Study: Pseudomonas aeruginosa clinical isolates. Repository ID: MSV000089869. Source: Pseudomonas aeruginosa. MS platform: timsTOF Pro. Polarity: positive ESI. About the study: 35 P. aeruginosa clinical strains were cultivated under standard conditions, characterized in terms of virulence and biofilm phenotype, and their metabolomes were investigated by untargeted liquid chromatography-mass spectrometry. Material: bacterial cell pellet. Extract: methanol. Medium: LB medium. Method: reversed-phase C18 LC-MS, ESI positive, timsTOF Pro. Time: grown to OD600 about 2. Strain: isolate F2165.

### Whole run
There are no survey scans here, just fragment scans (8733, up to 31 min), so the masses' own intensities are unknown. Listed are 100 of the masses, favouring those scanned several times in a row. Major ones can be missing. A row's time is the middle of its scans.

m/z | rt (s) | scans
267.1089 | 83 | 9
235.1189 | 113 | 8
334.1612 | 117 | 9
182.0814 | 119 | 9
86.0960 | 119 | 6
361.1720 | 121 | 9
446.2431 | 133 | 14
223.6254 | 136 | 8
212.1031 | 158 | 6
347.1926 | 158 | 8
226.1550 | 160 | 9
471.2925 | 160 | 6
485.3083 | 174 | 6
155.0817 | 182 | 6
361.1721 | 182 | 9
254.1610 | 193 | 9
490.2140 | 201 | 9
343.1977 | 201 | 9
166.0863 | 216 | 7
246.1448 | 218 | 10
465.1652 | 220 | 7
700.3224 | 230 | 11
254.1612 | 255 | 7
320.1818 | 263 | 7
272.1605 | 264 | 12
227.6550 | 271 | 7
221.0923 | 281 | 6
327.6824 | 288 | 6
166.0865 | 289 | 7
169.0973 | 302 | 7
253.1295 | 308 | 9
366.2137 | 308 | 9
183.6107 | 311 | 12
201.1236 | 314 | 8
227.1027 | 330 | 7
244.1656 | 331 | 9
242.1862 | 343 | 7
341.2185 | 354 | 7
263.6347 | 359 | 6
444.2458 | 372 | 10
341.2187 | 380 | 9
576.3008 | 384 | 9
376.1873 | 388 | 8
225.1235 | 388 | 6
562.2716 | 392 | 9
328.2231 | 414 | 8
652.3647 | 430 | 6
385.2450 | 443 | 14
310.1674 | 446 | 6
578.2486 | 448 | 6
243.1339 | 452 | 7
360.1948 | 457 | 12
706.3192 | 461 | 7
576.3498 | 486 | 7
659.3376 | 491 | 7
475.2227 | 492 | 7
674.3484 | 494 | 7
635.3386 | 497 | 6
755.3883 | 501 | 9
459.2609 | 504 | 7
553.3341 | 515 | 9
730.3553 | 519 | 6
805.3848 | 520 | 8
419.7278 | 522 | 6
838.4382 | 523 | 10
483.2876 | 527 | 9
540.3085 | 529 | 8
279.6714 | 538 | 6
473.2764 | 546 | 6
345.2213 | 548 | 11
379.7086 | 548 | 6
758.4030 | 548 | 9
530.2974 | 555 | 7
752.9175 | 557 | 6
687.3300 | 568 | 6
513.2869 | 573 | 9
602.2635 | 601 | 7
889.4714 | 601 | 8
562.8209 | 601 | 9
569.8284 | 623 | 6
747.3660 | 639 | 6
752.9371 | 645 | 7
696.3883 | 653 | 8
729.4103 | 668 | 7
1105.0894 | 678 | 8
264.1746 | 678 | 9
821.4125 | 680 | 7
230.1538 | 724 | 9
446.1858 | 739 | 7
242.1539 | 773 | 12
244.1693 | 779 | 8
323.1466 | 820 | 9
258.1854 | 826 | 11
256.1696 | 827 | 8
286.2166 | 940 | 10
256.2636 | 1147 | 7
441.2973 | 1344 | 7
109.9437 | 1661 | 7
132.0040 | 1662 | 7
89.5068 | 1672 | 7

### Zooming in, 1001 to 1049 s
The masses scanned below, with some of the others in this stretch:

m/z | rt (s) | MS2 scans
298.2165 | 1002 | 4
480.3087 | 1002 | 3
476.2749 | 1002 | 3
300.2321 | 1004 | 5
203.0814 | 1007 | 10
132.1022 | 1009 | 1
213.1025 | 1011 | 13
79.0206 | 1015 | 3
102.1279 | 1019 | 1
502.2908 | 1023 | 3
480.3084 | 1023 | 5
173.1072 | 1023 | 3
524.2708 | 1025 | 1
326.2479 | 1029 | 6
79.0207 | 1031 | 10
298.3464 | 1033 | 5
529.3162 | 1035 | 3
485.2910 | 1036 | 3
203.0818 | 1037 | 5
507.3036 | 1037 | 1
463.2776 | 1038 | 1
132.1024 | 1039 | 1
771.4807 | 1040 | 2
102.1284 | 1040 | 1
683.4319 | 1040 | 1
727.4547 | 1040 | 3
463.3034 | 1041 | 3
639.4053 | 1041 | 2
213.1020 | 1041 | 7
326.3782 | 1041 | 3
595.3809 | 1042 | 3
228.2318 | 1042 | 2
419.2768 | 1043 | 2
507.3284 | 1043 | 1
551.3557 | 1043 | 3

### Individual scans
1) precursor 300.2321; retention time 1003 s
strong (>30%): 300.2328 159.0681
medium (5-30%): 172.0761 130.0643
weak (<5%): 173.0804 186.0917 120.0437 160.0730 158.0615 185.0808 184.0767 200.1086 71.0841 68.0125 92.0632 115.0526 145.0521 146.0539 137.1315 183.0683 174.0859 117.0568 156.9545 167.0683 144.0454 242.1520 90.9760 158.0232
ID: C20H30NO+; most likely C20H29NO as [M+H]+. No structure assigned. Estimated probability 0.85. Likely class: Quinolines and derivatives. A better scan would help confirm this.
Fragment ions: 120.0437 = C7H6NO+; 159.0681 = C10H9NO+•; 172.0761 = C11H10NO+; 186.0917 = C12H12NO+; 300.2328 = C20H30NO+ (precursor)
Structure candidates for C20H29NO [M+H]+, most likely first: 2-Undecyl-4(1H)-quinolinone, CCCCCCCCCCCc1cc(=O)c2ccccc2[nH]1 28%; 1-methyl-2-n-decylquinolin-4(1h)-one, CCCCCCCCCCc1cc(=O)c2ccccc2n1C 3%; other 69%

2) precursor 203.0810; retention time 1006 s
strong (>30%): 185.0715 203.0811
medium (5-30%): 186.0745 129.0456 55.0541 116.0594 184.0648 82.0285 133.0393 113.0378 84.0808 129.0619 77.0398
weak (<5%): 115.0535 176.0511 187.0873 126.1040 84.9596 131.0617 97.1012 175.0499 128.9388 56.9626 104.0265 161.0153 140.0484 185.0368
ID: [M+H]+ of C11H10N2O2; best candidate, uncertain: Vasicinone, O=c1c2ccccc2nc2n1CCC2O. Estimated probability 0.61. Likely class: Diazanaphthalenes.
Fragment ions: 55.0541 = C4H7+; 82.0285 = C4H4NO+; 113.0378 = C9H5+ loss of C2H6N2O2; 115.0535 = C9H7+ loss of C2H4N2O2; 129.0456 = C8H5N2+ loss of C3H6O2; 133.0393 = C7H5N2O+ loss of C4H6O; 175.0499 = C9H7N2O2+ loss of C2H4; 185.0715 = C11H9N2O+ loss of H2O; 203.0811 = C11H11N2O2+ (precursor)
Structure candidates for C11H10N2O2 [M+H]+, most likely first: Vasicinone, O=c1c2ccccc2nc2n1CCC2O 61%; other 39%

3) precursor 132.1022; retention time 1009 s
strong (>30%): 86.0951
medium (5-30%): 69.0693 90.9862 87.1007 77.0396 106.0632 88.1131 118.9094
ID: Composition C6H14NO2+; not identified further. A better scan would help confirm this.

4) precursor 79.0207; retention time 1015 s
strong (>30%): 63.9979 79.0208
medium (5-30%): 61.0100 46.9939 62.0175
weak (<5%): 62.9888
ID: Likely Dimethyl sulfoxide, C[S+](C)[O-] (C2H6OS, [M+H]+). Estimated probability 0.78.
Fragment ions: 61.0100 = C2H5S+ loss of H2O; 79.0208 = C2H7OS+ (precursor)
Structure candidates for C2H6OS [M+H]+, most likely first: Dimethyl sulfoxide, C[S+](C)[O-] 78%; other 22%

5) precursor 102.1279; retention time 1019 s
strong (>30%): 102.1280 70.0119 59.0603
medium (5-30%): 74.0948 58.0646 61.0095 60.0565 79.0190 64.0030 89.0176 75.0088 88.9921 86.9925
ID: C6H16N+; most likely C6H15N as [M+H]+. No structure assigned. Much of the strong signal is not assigned to this ion.

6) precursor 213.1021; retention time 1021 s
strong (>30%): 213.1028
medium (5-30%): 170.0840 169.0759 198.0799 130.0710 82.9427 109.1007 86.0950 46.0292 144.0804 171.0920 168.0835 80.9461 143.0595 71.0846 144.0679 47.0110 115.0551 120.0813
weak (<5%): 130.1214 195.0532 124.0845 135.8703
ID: C13H13N2O+; most likely C13H12N2O as [M+H]+. No structure assigned. Estimated probability 0.91.
Fragment ions: 46.0292 = CH4NO+; 115.0551 = C9H7+ loss of C4H6N2O; 120.0813 = C8H10N+ loss of C5H3NO; 144.0679 = C9H8N2+•; 144.0804 = C10H10N+ loss of C3H3NO; 169.0759 = C11H9N2+ loss of C2H4O; 170.0840 = C11H10N2+•; 171.0920 = C11H11N2+ loss of C2H2O; 198.0799 = C12H10N2O+•; 213.1028 = C13H13N2O+ (precursor)
Structure candidates for C13H12N2O [M+H]+, most likely first: Harmine, COc1ccc2c(c1)[nH]c1c(C)nccc12 43%; 6-Methoxyharman, COc1ccc2[nH]c3c(C)nccc3c2c1 9%; 7-methoxy-1-methyl-2H-pyrido[3,4-b]indole, COc1ccc2c3cc[nH]c(C)c-3nc2c1 4%; other 44%

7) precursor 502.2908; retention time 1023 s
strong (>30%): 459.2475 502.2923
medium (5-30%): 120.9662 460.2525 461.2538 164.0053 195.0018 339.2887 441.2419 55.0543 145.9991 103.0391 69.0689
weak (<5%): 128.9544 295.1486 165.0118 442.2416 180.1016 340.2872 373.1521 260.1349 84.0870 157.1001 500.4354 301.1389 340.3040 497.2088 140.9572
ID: Likely the lipid LPE 18:1 (C23H46NO7P, [M+Na]+). A better scan would help confirm this. Estimated probability 0.70.
Fragment ions: 55.0543 = C4H7+; 103.0391 = C4H7O3+; 180.1016 = C10H14NO2+; 459.2475 = C21H41NaO7P+ loss of C2H5N; 502.2923 = C23H46NNaO7P+ (precursor)

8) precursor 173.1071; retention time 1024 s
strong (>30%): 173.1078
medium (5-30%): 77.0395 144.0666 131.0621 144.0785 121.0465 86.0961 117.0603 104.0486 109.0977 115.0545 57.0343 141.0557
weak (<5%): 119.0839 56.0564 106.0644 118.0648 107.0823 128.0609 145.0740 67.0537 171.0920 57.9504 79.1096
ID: Best ion formula, uncertain: C11H13N2+.

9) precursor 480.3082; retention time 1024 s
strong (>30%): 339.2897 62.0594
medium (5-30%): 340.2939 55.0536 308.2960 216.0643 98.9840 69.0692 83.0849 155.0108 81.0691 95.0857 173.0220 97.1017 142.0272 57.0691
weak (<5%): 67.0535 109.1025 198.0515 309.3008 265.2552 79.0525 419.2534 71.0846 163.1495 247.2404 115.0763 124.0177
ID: Comes out with scan 7, and together they fit one molecule, C23H46NO7P, as [M+Na]+ there and [M+H]+ here. Lipid: LPE 18:1 (C23H46NO7P, [M+H]+). The chain is known only by its carbons and double bonds.
Fragment ions: 55.0536 = C4H7+; 57.0691 = C4H9+; 62.0594 = C2H8NO+; 67.0535 = C5H7+; 69.0692 = C5H9+; 81.0691 = C6H9+; 83.0849 = C6H11+; 95.0857 = C7H11+; 97.1017 = C7H13+; 98.9840 = H4O4P+; 142.0272 = C2H9NO4P+; 155.0108 = C3H8O5P+; 173.0220 = C3H10O6P+; 216.0643 = C5H15NO6P+; 308.2960 = C20H38NO+; 339.2897 = C21H39O3+

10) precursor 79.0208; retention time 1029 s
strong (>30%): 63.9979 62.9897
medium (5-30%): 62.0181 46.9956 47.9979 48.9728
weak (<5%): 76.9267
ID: Likely Dimethyl sulfoxide, C[S+](C)[O-] (C2H6OS, [M+H]+). Estimated probability 0.76.
Fragment ions: 46.9956 = CH3S+ loss of CH4O; 62.9897 = CH3OS+ loss of CH4
Structure candidates for C2H6OS [M+H]+, most likely first: Dimethyl sulfoxide, C[S+](C)[O-] 76%; other 24%

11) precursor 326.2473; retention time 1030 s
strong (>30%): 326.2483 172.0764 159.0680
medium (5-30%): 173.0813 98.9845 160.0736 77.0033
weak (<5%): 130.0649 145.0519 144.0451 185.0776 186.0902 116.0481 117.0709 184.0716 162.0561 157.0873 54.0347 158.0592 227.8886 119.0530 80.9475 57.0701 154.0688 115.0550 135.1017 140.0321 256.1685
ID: C22H32NO+; most likely C22H31NO as [M+H]+. No structure assigned. A better scan would help confirm this. Estimated probability 0.80.
Fragment ions: 130.0649 = C9H8N+; 144.0451 = C9H6NO+; 159.0680 = C10H9NO+•; 172.0764 = C11H10NO+; 326.2483 = C22H32NO+ (precursor)
Structure candidates for C22H31NO [M+H]+, most likely first: 2-[(Z)-dodec-7-enyl]-1-methylquinolin-4-one, CCCCC=CCCCCCCc1cc(=O)c2ccccc2n1C 6%; 2-[(Z)-dodec-5-enyl]-1-methylquinolin-4-one, CCCCCCC=CCCCCc1cc(=O)c2ccccc2n1C 4%; other 90%

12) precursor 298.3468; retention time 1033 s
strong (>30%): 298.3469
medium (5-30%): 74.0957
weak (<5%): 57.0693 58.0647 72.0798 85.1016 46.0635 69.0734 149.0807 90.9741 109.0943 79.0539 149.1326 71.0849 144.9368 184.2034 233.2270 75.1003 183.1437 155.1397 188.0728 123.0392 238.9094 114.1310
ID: Composition C20H44N+; not identified further. Estimated probability 0.98. Likely class: Organonitrogen compounds. A better scan would help confirm this.
Fragment ions: 57.0693 = C4H9+; 58.0647 = C3H8N+; 71.0849 = C5H11+; 74.0957 = C4H12N+; 85.1016 = C6H13+; 298.3469 = C20H44N+ (precursor)

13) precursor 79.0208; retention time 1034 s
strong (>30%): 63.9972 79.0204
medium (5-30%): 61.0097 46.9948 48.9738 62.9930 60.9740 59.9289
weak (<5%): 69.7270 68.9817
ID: Likely Dimethyl sulfoxide, C[S+](C)[O-] (C2H6OS, [M+H]+). Estimated probability 0.77.
Fragment ions: 46.9948 = CH3S+ loss of CH4O; 48.9738 = HOS+ loss of C2H6; 79.0204 = C2H7OS+ (precursor)
Structure candidates for C2H6OS [M+H]+, most likely first: Dimethyl sulfoxide, C[S+](C)[O-] 77%; other 23%

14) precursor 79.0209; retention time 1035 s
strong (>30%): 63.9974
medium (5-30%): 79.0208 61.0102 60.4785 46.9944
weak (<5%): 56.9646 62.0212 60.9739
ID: Likely Dimethyl sulfoxide, C[S+](C)[O-] (C2H6OS, [M+H]+). Estimated probability 0.78.
Fragment ions: 46.9944 = CH3S+ loss of CH4O; 61.0102 = C2H5S+ loss of H2O; 79.0208 = C2H7OS+ (precursor)
Structure candidates for C2H6OS [M+H]+, most likely first: Dimethyl sulfoxide, C[S+](C)[O-] 78%; other 22%

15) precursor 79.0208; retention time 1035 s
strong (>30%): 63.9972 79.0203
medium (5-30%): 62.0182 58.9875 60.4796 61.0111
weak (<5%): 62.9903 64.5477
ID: Likely Dimethyl sulfoxide, C[S+](C)[O-] (C2H6OS, [M+H]+). Estimated probability 0.78.
Fragment ions: 61.0111 = C2H5S+ loss of H2O; 62.9903 = CH3OS+ loss of CH4
Structure candidates for C2H6OS [M+H]+, most likely first: Dimethyl sulfoxide, C[S+](C)[O-] 78%; other 22%

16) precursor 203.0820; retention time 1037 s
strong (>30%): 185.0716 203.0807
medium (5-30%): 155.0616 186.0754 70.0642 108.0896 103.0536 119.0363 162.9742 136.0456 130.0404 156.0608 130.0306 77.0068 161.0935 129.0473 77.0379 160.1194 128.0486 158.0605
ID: C11H11N2O2+; most likely C11H10N2O2 as [M+H]+. No structure assigned. Estimated probability 0.87.
Fragment ions: 77.0379 = C6H5+; 103.0536 = C8H7+; 119.0363 = C7H5NO+•; 158.0605 = C10H8NO+ loss of CH3NO; 185.0716 = C11H9N2O+ loss of H2O; 203.0807 = C11H11N2O2+ (precursor)
Structure candidates for C11H10N2O2 [M+H]+, most likely first: Vasicinone, O=c1c2ccccc2nc2n1CCC2O 43%; 1-hydroxyimino-3-methyl-3-benzazepin-2-one, Cn1ccc2ccccc2c(=NO)c1=O 3%; other 54%

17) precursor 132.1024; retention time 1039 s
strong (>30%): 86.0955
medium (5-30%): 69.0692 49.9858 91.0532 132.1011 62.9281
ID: Composition C6H14NO2+; not identified further.

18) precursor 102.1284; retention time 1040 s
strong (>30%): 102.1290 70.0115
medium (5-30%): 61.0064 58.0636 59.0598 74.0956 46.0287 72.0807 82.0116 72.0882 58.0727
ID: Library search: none. Formula: undetermined. Fragments with one fitting formula: 72.0807 C4H10N+.

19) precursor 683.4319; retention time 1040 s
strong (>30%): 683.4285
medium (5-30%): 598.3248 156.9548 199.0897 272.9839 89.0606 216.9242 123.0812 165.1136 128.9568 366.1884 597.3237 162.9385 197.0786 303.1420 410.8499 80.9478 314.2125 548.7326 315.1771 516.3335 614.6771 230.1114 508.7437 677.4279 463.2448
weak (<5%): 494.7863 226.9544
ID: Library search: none. Formula: undetermined. Fragments with one fitting formula: 165.1136 C8H13N4+, 123.0812 C8H11O+.

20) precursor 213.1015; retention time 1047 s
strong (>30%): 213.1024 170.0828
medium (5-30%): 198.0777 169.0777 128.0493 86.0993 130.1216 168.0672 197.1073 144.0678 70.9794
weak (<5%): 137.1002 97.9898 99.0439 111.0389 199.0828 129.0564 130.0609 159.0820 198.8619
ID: Composition C13H13N2O+; not identified further. A better scan would help confirm this.

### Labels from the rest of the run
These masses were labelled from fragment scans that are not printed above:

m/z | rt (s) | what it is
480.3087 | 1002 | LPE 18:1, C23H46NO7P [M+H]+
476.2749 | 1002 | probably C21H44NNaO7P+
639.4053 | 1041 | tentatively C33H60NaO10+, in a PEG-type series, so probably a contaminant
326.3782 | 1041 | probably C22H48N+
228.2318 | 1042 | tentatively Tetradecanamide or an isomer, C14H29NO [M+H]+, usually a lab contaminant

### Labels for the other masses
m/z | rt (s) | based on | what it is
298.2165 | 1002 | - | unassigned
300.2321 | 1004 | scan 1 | probably C20H29NO [M+H]+
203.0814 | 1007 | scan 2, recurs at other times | tentatively Vasicinone, C11H10N2O2 [M+H]+ (perhaps background, or a peak's tail)
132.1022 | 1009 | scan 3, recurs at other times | probably C6H14NO2+ (perhaps background, or a peak's tail)
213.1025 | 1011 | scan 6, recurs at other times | probably C13H12N2O [M+H]+ (perhaps background, or a peak's tail)
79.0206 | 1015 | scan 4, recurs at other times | likely Dimethyl sulfoxide, C2H6OS [M+H]+, usually a lab contaminant (perhaps background, or a peak's tail)
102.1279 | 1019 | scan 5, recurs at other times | probably C6H15N [M+H]+ (the spectrum may be mixed) (perhaps background, or a peak's tail)
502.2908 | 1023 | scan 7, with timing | probably [M+Na]+ of the molecule that gives 480.3084 (LPE 18:1)
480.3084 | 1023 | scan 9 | LPE 18:1, C23H46NO7P [M+H]+
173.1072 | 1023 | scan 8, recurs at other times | tentatively C11H13N2+ (perhaps background, or a peak's tail)
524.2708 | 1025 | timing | probably [M+2Na-H]+ of the molecule that gives 480.3084 (LPE 18:1)
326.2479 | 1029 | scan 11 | probably C22H31NO [M+H]+
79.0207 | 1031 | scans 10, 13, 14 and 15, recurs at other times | likely Dimethyl sulfoxide, C2H6OS [M+H]+, usually a lab contaminant (perhaps background, or a peak's tail)
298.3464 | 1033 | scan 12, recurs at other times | probably C20H44N+ (perhaps background, or a peak's tail)
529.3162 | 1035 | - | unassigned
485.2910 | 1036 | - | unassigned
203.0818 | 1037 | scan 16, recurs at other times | probably C11H10N2O2 [M+H]+ (perhaps background, or a peak's tail)
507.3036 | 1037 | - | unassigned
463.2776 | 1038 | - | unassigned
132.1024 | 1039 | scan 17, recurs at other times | probably C6H14NO2+ (perhaps background, or a peak's tail)
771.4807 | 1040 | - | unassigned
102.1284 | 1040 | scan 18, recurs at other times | unassigned (perhaps background, or a peak's tail)
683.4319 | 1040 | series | likely a PEG-type polymer or detergent, one of a series 44.026 Da apart in neutral mass
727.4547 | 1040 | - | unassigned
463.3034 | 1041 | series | likely a PEG-type polymer or detergent, one of a series 44.026 Da apart in neutral mass
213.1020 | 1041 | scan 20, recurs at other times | probably C13H13N2O+ (perhaps background, or a peak's tail)
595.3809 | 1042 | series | likely a PEG-type polymer or detergent, one of a series 44.026 Da apart in neutral mass
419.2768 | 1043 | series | likely a PEG-type polymer or detergent, one of a series 44.026 Da apart in neutral mass
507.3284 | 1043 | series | likely a PEG-type polymer or detergent, one of a series 44.026 Da apart in neutral mass
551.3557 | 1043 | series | likely a PEG-type polymer or detergent, one of a series 44.026 Da apart in neutral mass

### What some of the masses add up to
- At 1023 s, 3 masses probably come from one molecule, LPE 18:1 (C23H46NO7P): 480.3084 [M+H]+, 502.2908 [M+Na]+ and 524.2708 [M+2Na-H]+.